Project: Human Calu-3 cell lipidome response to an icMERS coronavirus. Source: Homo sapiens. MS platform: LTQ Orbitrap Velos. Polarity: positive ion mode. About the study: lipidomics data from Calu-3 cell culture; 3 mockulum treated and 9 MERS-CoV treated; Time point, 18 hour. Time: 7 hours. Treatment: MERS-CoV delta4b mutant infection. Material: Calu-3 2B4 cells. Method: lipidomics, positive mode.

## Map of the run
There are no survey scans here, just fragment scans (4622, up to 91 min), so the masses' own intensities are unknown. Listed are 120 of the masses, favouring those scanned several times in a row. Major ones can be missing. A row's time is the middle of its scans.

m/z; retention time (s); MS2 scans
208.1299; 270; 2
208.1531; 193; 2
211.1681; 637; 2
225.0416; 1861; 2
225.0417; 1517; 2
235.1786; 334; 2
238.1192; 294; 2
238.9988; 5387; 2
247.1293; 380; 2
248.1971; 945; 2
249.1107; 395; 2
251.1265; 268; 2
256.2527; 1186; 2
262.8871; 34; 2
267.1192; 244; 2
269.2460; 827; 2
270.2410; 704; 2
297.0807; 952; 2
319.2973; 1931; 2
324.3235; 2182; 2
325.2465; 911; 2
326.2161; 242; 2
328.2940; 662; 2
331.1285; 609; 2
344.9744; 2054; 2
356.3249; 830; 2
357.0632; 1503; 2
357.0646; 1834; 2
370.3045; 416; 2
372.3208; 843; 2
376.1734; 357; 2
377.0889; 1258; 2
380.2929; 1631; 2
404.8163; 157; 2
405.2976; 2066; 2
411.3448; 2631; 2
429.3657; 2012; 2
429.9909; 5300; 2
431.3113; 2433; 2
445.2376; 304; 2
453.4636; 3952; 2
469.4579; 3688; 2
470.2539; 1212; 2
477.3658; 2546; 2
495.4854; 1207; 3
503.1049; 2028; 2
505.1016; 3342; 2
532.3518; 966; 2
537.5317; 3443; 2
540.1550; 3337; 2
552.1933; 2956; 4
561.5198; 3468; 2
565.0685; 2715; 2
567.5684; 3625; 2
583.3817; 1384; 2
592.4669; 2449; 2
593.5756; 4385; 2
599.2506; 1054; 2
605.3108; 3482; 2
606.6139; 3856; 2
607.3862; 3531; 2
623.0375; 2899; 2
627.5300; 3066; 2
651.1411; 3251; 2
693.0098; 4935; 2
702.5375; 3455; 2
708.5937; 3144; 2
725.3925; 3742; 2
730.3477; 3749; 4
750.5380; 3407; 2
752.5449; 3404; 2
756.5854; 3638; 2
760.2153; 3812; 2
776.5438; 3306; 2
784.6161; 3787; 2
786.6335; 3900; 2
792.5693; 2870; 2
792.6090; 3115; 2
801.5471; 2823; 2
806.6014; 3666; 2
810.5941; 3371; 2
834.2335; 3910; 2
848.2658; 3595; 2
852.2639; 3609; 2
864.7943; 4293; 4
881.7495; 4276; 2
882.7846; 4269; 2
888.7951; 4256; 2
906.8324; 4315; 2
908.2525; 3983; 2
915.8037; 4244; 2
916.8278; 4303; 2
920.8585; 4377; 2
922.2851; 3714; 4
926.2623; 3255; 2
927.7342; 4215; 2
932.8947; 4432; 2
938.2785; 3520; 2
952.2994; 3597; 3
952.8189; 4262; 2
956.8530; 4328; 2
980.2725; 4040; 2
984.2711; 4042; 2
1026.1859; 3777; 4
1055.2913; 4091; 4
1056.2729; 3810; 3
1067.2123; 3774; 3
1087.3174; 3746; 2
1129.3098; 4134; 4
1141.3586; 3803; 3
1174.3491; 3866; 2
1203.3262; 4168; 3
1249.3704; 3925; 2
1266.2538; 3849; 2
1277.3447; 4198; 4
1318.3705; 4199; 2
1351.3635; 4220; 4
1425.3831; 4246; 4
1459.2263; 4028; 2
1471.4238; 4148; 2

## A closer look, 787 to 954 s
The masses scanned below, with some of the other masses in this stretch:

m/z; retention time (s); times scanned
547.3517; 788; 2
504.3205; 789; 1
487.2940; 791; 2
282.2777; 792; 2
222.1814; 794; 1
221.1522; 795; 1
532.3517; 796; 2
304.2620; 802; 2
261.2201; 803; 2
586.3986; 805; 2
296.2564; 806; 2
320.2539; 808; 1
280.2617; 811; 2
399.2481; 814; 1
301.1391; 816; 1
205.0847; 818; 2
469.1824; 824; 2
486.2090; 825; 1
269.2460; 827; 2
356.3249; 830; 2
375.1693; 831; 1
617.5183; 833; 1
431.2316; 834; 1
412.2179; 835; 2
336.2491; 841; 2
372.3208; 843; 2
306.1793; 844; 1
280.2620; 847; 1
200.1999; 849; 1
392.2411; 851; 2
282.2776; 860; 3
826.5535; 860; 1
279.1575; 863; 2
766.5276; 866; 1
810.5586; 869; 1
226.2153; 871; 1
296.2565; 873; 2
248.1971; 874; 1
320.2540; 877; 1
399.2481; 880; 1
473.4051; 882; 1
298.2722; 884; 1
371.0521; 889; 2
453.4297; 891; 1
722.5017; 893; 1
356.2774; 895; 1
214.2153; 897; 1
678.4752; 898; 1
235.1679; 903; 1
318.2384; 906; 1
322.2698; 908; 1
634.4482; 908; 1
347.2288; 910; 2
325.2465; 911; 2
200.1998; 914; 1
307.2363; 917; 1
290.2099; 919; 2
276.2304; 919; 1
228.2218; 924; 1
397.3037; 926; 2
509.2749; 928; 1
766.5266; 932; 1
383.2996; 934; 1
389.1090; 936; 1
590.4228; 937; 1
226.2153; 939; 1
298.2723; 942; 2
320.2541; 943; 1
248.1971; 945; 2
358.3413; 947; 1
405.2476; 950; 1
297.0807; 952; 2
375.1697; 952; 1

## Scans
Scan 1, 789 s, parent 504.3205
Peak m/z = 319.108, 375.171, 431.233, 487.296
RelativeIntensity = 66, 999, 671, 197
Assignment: Best ion formula, uncertain: C29H47NO4P+. Estimated probability 0.59.
Ranked candidates for C29H43O4P [M+NH4]+: CC(C)(C)c1cc2c(c(C(C)(C)C)c1)OP(=O)(O)Oc1c(cc(C(C)(C)C)cc1C(C)(C)C)C2: 0.47 | not listed: 0.53
Peak assignments: 319.108 C17H20O4P+ | 375.171 C21H28O4P+ | 431.233 C25H36O4P+ (C4H11N lost) | 487.296 C29H44O4P+ (NH3 lost)

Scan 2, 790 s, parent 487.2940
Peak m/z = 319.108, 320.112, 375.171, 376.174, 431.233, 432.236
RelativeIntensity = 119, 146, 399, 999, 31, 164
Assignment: Best ion formula, uncertain: C29H44O4P+. Some main peaks are unassigned, so the spectrum may be mixed.

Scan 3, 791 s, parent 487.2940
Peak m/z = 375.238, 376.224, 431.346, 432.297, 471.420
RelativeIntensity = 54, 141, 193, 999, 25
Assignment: Ion formula C29H44O4P+; adduct and structure open. This scan alone may not settle the call. Some main peaks are unassigned, so the spectrum may be mixed.

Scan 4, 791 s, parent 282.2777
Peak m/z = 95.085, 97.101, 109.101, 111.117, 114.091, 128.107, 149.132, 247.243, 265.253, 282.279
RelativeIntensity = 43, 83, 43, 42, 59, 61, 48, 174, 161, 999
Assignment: Ion formula C18H36NO+; adduct and structure open. Estimated probability 0.99. Likely class: Fatty Acyls.
Peak assignments: 95.085 C7H11+ | 97.101 C7H13+ | 109.101 C8H13+ | 111.117 C8H15+ | 114.091 C6H12NO+ | 128.107 C7H14NO+ | 149.132 C11H17+ | 282.279 C18H36NO+ (precursor)

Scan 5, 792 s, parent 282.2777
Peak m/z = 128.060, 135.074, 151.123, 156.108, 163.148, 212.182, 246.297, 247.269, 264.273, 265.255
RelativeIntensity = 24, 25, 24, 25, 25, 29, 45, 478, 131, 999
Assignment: Best ion formula, uncertain: C18H36NO+.

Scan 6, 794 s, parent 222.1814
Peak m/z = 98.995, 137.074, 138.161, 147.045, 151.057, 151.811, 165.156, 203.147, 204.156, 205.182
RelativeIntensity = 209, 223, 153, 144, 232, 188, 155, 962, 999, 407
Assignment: Best ion formula, uncertain: C12H25NNaO+. Another ion of the same compound would help confirm this. Some main peaks are unassigned, so the spectrum may be mixed.

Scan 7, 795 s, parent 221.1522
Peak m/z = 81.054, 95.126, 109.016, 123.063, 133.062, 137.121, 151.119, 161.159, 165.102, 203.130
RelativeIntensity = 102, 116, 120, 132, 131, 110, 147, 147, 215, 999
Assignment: Best ion formula, uncertain: C14H21O2+. Some main peaks are unassigned, so the spectrum may be mixed.

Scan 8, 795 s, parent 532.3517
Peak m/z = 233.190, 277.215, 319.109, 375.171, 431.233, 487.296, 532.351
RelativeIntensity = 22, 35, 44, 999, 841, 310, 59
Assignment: Precursor loses C2H7N to 487.296. Tentative formulas, best first: C31H51NO4P+ 0.84. Top candidate: [M+H]+ of C31H50NO4P. Assuming C31H51NO4P+: fragments: 487.296 C29H44O4P+, 431.233 C25H36O4P+, 375.171 C21H28O4P+, 319.109 C17H20O4P+. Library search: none.

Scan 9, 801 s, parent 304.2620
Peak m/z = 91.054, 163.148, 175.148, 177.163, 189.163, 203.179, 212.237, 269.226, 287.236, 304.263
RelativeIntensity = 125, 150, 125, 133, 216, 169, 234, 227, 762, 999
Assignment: Ion C20H34NO+, likely [M+H]+ of C20H33NO; structure open. Estimated probability 0.96.
Peak assignments: 91.054 C7H7+ | 163.148 C12H19+ | 175.148 C13H19+ | 177.163 C13H21+ | 189.163 C14H21+ | 203.179 C15H23+ | 212.237 C14H30N+ (C6H4O lost) | 269.226 C20H29+ (H2O + NH3 lost) | 287.236 C20H31O+ (NH3 lost) | 304.263 C20H34NO+ (precursor)

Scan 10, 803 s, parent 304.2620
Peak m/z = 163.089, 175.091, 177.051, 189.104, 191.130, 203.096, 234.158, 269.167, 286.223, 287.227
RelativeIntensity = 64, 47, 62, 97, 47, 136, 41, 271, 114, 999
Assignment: Ion formula C20H34NO+; adduct and structure open. This scan alone may not settle the call.

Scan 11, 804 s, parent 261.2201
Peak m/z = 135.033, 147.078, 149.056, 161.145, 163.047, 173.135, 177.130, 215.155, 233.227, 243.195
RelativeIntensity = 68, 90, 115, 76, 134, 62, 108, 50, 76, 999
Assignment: Ion formula C18H29O+; adduct and structure open. This scan alone may not settle the call. Some main peaks are unassigned, so the spectrum may be mixed.

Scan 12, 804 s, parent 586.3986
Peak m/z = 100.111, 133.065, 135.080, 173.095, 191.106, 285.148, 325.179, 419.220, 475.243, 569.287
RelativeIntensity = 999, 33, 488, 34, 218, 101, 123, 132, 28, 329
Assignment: Small ions: 135.080 C9H11O+, 100.111 C6H14N+. No formula scored well. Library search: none.

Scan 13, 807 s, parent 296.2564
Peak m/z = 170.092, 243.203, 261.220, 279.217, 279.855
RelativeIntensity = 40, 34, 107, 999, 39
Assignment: Ion formula C18H34NO2+; adduct and structure open. This scan alone may not settle the call.

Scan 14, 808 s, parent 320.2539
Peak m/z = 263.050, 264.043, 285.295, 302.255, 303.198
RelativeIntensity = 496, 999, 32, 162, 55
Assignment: Ion formula C18H35NNaO2+; adduct and structure open. Another ion of the same compound would help confirm this.

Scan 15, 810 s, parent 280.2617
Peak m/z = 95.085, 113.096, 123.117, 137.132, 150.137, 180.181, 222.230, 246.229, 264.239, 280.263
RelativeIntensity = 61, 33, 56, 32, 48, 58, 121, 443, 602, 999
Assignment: Ion formula C18H34NO+; adduct and structure open. This scan alone may not settle the call. Some main peaks are unassigned, so the spectrum may be mixed.

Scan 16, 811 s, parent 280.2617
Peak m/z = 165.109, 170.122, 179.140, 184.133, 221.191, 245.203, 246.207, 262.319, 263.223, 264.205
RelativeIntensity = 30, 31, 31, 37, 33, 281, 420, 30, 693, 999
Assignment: Best ion formula, uncertain: C18H34NO+. Some main peaks are unassigned, so the spectrum may be mixed.

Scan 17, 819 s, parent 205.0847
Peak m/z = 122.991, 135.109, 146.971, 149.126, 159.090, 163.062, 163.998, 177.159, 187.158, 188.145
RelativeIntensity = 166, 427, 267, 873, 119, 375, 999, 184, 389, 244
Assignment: Ion formula C12H13O3+; adduct and structure open. This scan alone may not settle the call. Some main peaks are unassigned, so the spectrum may be mixed.

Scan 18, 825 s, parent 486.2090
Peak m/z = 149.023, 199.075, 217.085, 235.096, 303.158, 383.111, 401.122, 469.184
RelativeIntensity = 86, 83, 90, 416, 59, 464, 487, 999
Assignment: Ion C26H32NO8+, likely [M+NH4]+ of C26H28O8; structure open. Estimated probability 0.79.
Ranked candidates for C26H28O8 [M+NH4]+: CC1(C)COC(=O)c2cccc(c2)C(=O)OCC(C)(C)COC(=O)c2cccc(c2)C(=O)OC1: 0.17 | CC1(C)COC(=O)c2ccc(cc2)C(=O)OCC(C)(C)COC(=O)c2ccc(cc2)C(=O)OC1: 0.16 | O=C1OCCCCCOC(=O)c2ccc(cc2)C(=O)OCCCCCOC(=O)c2ccc1cc2: 0.15 | CC1(C)COC(=O)c2ccccc2C(=O)OCC(C)(C)COC(=O)c2ccccc2C(=O)OC1: 0.04 | not listed: 0.48
Peak assignments: 149.023 C8H5O3+ | 199.075 C13H11O2+ | 217.085 C13H13O3+ | 235.096 C13H15O4+ | 303.158 C18H23O4+ | 383.111 C21H19O7+ | 401.122 C21H21O8+ (C5H11N lost) | 469.184 C26H29O8+ (NH3 lost)

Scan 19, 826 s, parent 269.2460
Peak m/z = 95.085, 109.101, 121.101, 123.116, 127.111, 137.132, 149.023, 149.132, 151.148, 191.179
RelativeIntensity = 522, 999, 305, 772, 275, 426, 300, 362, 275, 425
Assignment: Ion C17H33O2+, likely [M+H]+ of C17H32O2; structure open. Estimated probability 0.83.
Peak assignments: 95.085 C7H11+ | 109.101 C8H13+ | 121.101 C9H13+ | 123.116 C9H15+ | 127.111 C8H15O+ | 137.132 C10H17+ | 151.148 C11H19+ | 191.179 C14H23+

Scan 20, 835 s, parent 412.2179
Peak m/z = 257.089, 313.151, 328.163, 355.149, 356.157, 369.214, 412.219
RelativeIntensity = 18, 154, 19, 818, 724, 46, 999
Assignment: Precursor loses C4H8 to 356.157. Tentative formulas, best first: C21H31N3NaO4+ 0.09. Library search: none.

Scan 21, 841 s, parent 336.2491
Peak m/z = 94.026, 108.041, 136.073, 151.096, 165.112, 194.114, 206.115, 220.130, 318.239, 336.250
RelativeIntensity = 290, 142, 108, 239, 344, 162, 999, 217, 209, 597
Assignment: Precursor loses H2O to 318.239. Small ions: 165.112 C7H17O4+, 151.096 C6H15O4+. Tentative formulas, best first: C18H35NNaO3+ 0.12. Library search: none.

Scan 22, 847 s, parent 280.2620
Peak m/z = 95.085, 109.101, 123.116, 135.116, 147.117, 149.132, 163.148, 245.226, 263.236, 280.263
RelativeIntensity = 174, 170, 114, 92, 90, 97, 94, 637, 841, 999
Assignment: Ion formula C18H34NO+; adduct and structure open. Estimated probability 1.00.
Peak assignments: 95.085 C7H11+ | 109.101 C8H13+ | 123.116 C9H15+ | 135.116 C10H15+ | 147.117 C11H15+ | 149.132 C11H17+ | 163.148 C12H19+ | 245.226 C18H29+ (H2O + NH3 lost) | 263.236 C18H31O+ (NH3 lost) | 280.263 C18H34NO+ (precursor)

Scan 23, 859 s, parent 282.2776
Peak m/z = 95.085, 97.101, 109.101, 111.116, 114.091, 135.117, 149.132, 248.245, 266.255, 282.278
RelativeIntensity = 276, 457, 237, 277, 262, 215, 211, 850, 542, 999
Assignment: Ion formula C18H36NO+; adduct and structure open. Estimated probability 0.91.
Peak assignments: 95.085 C7H11+ | 97.101 C7H13+ | 109.101 C8H13+ | 111.116 C8H15+ | 114.091 C6H12NO+ | 135.117 C10H15+ | 149.132 C11H17+ | 282.278 C18H36NO+ (precursor)

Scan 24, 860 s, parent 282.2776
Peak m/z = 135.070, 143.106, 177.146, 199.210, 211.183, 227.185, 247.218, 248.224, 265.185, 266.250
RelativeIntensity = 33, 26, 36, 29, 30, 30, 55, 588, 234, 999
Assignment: Best ion formula, uncertain: C18H36NO+.

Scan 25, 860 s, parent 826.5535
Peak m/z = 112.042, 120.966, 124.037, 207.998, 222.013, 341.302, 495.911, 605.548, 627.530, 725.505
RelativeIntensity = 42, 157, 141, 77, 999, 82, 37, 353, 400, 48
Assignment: Best ion formula, uncertain: C43H82NNaO10P+. Estimated probability 0.66.
Ranked candidates for C43H82NO10P [M+Na]+: CCCCCCCCC=CCCCCCCCC(=O)OC(COC(=O)CCCCCCCCCCCCCCCCC)COP(=O)(O)OCCNCC(=O)O: 0.07 | PT(18:0/18:1(9Z)), CCCCCCCCC=CCCCCCCCC(=O)OC(COC(=O)CCCCCCCCCCCCCCCCC)COP(=O)(O)OC(C)C(N)C(=O)O: 0.06 | not listed: 0.87
Peak assignments: 124.037 C4H7NNaO2+ | 207.998 C3H8NNaO6P+ | 222.013 C4H10NNaO6P+

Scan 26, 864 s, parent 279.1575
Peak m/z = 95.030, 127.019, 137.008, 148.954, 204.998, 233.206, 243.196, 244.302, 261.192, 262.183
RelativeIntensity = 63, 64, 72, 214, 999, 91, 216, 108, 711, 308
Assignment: Ion formula C16H23O4+; adduct and structure open. This scan alone may not settle the call. Some main peaks are unassigned, so the spectrum may be mixed.

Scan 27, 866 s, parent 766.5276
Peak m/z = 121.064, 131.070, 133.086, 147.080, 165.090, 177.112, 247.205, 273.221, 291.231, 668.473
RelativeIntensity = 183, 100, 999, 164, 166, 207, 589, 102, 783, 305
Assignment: Ion formula C39H76NO13+; adduct and structure open. Estimated probability 0.97. Likely class: Phenol ethers.
Peak assignments: 121.064 C8H9O+ | 131.070 C6H11O3+ | 133.086 C6H13O3+ | 147.080 C10H11O+ | 165.090 C10H13O2+ | 177.112 C8H17O4+ | 247.205 C17H27O+ | 273.221 C19H29O+ | 291.231 C19H31O2+ | 668.473 C37H66NO9+

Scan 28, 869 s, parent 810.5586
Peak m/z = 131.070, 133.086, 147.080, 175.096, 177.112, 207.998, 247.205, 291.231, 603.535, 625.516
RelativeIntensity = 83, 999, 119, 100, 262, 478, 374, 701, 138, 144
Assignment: Small ions: 133.086 C6H13O3+, 131.070 C6H11O3+. Possible markers: 133.086 (polyethylene glycol unit). No formula scored well. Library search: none.

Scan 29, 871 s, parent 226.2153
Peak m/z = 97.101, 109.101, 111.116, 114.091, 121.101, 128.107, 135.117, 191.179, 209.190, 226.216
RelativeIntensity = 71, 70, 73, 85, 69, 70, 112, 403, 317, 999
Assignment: Ion formula C14H28NO+; adduct and structure open. Estimated probability 0.92. Likely class: Fatty Acyls.
Peak assignments: 97.101 C7H13+ | 109.101 C8H13+ | 111.116 C8H15+ | 114.091 C6H12NO+ | 121.101 C9H13+ | 128.107 C7H14NO+ (C7H14 lost) | 191.179 C14H23+ (H2O + NH3 lost) | 209.190 C14H25O+ (NH3 lost) | 226.216 C14H28NO+ (precursor)

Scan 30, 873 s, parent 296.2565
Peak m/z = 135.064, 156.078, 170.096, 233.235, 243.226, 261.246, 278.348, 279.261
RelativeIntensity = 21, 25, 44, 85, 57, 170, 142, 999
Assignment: Ion formula C18H34NO2+; adduct and structure open. This scan alone may not settle the call. Some main peaks are unassigned, so the spectrum may be mixed.

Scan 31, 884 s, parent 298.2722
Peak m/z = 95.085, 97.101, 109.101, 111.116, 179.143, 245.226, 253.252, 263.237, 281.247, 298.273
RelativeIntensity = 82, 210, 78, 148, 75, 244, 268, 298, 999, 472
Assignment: Ion formula C18H36NO2+; adduct and structure open. Estimated probability 0.98.
Peak assignments: 95.085 C7H11+ | 97.101 C7H13+ | 109.101 C8H13+ | 111.116 C8H15+ | 245.226 C18H29+ (2 H2O + NH3 lost) | 253.252 C17H33O+ (CH3NO lost) | 263.237 C18H31O+ (H2O + NH3 lost) | 281.247 C18H33O2+ (NH3 lost) | 298.273 C18H36NO2+ (precursor)

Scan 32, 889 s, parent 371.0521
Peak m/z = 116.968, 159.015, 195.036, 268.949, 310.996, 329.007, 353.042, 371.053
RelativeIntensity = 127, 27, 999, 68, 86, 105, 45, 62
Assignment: Reads as metal adduct ion. Estimated probability 0.78.

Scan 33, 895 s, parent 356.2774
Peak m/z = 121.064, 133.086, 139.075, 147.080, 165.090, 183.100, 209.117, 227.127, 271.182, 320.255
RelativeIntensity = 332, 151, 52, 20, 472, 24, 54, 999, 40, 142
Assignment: Ion formula C20H38NO4+; adduct and structure open. Estimated probability 1.00. Likely class: Benzene and substituted derivatives.
Peak assignments: 121.064 C8H9O+ | 139.075 C8H11O2+ | 165.090 C10H13O2+ | 227.127 C12H19O4+

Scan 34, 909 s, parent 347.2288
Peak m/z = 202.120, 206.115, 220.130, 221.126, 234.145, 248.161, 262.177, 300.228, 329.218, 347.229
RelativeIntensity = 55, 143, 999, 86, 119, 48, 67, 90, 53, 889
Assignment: Best ion formula, uncertain: C18H32N2NaO3+. Estimated probability 0.56.
Peak assignments: 202.120 C11H17NNaO+ | 206.115 C10H17NNaO2+ | 220.130 C11H19NNaO2+ | 221.126 C10H18N2NaO2+ | 234.145 C12H21NNaO2+ | 248.161 C13H23NNaO2+ (C5H9NO lost) | 262.177 C14H25NNaO2+ (C4H7NO lost) | 329.218 C18H30N2NaO2+ (H2O lost) | 347.229 C18H32N2NaO3+ (precursor)

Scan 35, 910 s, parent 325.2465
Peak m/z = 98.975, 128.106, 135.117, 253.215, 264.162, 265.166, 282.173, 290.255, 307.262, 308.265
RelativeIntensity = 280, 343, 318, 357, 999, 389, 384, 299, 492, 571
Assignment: Best ion formula, uncertain: C18H33N2O3+. This scan alone may not settle the call.

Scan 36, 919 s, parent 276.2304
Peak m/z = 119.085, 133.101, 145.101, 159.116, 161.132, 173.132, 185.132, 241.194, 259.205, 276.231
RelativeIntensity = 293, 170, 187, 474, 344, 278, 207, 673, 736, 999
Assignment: Ion formula C18H30NO+; adduct and structure open. Estimated probability 0.99.
Peak assignments: 119.085 C9H11+ | 133.101 C10H13+ | 145.101 C11H13+ | 159.116 C12H15+ | 161.132 C12H17+ | 173.132 C13H17+ | 241.194 C18H25+ (H2O + NH3 lost) | 259.205 C18H27O+ (NH3 lost) | 276.231 C18H30NO+ (precursor)

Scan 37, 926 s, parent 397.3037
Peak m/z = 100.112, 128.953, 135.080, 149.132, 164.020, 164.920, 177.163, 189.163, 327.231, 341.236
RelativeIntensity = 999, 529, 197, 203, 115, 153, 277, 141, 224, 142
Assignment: Small ions: 149.132 C11H17+, 135.080 C9H11O+, 100.112 C6H14N+. No formula scored well. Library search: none.

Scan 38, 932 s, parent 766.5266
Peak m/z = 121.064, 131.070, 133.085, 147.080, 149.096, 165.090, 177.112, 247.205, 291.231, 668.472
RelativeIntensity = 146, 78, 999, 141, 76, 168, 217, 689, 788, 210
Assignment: Ion formula C39H76NO13+; adduct and structure open. Estimated probability 0.97.
Peak assignments: 121.064 C8H9O+ | 131.070 C6H11O3+ | 133.085 C6H13O3+ | 147.080 C10H11O+ | 149.096 C10H13O+ | 165.090 C10H13O2+ | 177.112 C8H17O4+ | 247.205 C17H27O+ | 291.231 C19H31O2+ | 668.472 C37H66NO9+

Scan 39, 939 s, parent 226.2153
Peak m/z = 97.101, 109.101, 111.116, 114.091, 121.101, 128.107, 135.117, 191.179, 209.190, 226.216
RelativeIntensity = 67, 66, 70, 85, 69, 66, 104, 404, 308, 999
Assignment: Ion formula C14H28NO+; adduct and structure open. Estimated probability 0.92. Likely class: Fatty Acyls.
Peak assignments: 97.101 C7H13+ | 109.101 C8H13+ | 111.116 C8H15+ | 114.091 C6H12NO+ | 121.101 C9H13+ | 128.107 C7H14NO+ (C7H14 lost) | 191.179 C14H23+ (H2O + NH3 lost) | 209.190 C14H25O+ (NH3 lost) | 226.216 C14H28NO+ (precursor)

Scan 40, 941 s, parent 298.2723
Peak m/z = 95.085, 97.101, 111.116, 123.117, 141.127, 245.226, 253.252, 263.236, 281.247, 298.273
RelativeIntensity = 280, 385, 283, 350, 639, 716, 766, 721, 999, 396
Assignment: Ion formula C18H36NO2+; adduct and structure open. Estimated probability 0.98.
Peak assignments: 95.085 C7H11+ | 97.101 C7H13+ | 111.116 C8H15+ | 123.117 C9H15+ | 141.127 C9H17O+ | 245.226 C18H29+ (2 H2O + NH3 lost) | 253.252 C17H33O+ (CH3NO lost) | 263.236 C18H31O+ (H2O + NH3 lost) | 281.247 C18H33O2+ (NH3 lost) | 298.273 C18H36NO2+ (precursor)

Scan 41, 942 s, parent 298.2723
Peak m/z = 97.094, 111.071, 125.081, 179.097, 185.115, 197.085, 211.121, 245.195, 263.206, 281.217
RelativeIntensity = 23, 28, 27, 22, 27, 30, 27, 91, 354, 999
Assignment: Best ion formula, uncertain: C18H36NO2+. Some main peaks are unassigned, so the spectrum may be mixed.

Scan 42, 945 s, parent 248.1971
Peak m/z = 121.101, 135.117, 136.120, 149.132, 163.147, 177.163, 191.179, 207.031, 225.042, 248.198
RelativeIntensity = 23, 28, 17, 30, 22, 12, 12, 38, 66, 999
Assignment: Ion formula C14H27NNaO+; adduct and structure open. Another ion of the same compound would help confirm this. Estimated probability 0.90.
Peak assignments: 121.101 C9H13+ | 135.117 C10H15+ | 149.132 C11H17+ | 163.147 C12H19+ | 177.163 C13H21+ | 191.179 C14H23+ | 248.198 C14H27NNaO+ (precursor)

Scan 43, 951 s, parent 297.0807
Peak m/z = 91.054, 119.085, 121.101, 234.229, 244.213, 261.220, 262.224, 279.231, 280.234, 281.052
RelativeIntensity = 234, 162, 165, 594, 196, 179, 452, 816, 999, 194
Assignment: Small ions: 91.054 C7H7+. Possible markers: 91.054 (benzyl or tropylium). No formula scored well. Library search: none.

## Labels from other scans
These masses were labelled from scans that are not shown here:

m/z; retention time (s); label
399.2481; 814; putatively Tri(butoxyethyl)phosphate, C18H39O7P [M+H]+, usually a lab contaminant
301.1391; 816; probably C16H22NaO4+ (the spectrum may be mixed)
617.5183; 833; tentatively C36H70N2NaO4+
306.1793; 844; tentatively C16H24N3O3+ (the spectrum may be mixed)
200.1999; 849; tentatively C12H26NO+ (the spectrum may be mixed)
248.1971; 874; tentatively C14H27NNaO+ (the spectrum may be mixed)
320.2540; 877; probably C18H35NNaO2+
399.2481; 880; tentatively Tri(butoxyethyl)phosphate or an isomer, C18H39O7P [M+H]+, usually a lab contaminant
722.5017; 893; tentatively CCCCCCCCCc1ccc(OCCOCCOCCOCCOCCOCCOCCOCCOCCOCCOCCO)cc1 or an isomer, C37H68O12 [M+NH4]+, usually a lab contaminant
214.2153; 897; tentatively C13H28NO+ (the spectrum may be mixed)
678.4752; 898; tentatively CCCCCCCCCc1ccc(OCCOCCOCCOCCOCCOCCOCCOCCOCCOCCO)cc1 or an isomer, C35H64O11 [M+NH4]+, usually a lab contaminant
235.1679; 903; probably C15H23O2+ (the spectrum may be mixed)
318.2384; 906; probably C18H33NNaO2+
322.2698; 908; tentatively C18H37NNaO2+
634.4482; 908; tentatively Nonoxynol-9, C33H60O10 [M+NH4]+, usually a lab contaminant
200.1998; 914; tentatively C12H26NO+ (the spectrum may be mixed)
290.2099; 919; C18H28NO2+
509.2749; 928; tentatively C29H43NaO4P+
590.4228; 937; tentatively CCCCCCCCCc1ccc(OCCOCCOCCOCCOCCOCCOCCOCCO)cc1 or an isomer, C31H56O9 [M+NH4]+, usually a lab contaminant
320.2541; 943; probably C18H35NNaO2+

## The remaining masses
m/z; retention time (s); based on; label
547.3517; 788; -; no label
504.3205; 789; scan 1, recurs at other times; tentatively C29H47NO4P+ (perhaps background, or a peak's tail)
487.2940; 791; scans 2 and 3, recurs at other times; tentatively C29H44O4P+ (the spectrum may be mixed) (perhaps background, or a peak's tail)
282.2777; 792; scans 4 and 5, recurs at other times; C18H36NO+ (perhaps background, or a peak's tail)
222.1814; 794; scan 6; tentatively C12H25NNaO+ (the spectrum may be mixed)
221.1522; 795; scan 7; tentatively C14H21O2+ (the spectrum may be mixed)
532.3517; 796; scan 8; no label
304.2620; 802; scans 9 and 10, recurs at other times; probably C20H33NO [M+H]+ (perhaps background, or a peak's tail)
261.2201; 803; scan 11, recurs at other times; probably C18H29O+ (the spectrum may be mixed) (perhaps background, or a peak's tail)
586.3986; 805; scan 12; no label
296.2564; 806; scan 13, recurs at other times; probably C18H34NO2+ (perhaps background, or a peak's tail)
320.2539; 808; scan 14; probably C18H35NNaO2+
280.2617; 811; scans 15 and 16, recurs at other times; probably C18H34NO+ (the spectrum may be mixed) (perhaps background, or a peak's tail)
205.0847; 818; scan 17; probably C12H13O3+ (the spectrum may be mixed)
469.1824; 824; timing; probably [M+H]+ of the molecule that gives 486.2090 (C26H28O8)
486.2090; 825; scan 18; probably C26H28O8 [M+NH4]+
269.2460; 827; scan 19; probably C17H32O2 [M+H]+
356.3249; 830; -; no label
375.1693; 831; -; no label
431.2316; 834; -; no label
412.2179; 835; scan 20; no label
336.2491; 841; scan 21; no label
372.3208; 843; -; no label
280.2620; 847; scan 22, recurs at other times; C18H34NO+ (perhaps background, or a peak's tail)
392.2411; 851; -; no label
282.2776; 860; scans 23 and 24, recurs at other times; C18H36NO+ (perhaps background, or a peak's tail)
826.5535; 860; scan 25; tentatively C43H82NNaO10P+
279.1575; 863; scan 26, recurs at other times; probably C16H23O4+ (the spectrum may be mixed) (perhaps background, or a peak's tail)
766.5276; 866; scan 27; C39H76NO13+
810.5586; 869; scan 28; no label
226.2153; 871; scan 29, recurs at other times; C14H28NO+ (perhaps background, or a peak's tail)
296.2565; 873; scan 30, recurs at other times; probably C18H34NO2+ (the spectrum may be mixed) (perhaps background, or a peak's tail)
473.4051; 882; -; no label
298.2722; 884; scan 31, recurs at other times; C18H36NO2+ (perhaps background, or a peak's tail)
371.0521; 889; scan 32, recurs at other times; probably a metal adduct ion (perhaps background, or a peak's tail)
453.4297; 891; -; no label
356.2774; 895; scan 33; C20H38NO4+
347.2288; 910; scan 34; tentatively C18H32N2NaO3+
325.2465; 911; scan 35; tentatively C18H33N2O3+
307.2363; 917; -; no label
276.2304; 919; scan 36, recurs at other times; C18H30NO+ (perhaps background, or a peak's tail)
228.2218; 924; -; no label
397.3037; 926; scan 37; no label
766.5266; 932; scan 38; C39H76NO13+
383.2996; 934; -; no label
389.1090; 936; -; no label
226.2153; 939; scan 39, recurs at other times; C14H28NO+ (perhaps background, or a peak's tail)
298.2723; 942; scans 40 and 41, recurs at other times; C18H36NO2+ (perhaps background, or a peak's tail)
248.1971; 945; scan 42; probably C14H27NNaO+
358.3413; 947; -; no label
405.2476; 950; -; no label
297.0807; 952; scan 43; no label
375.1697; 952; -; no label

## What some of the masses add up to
- At 825 s, 2 masses probably come from one molecule, C26H28O8: 486.2090 [M+NH4]+ and 469.1824 [M+H]+.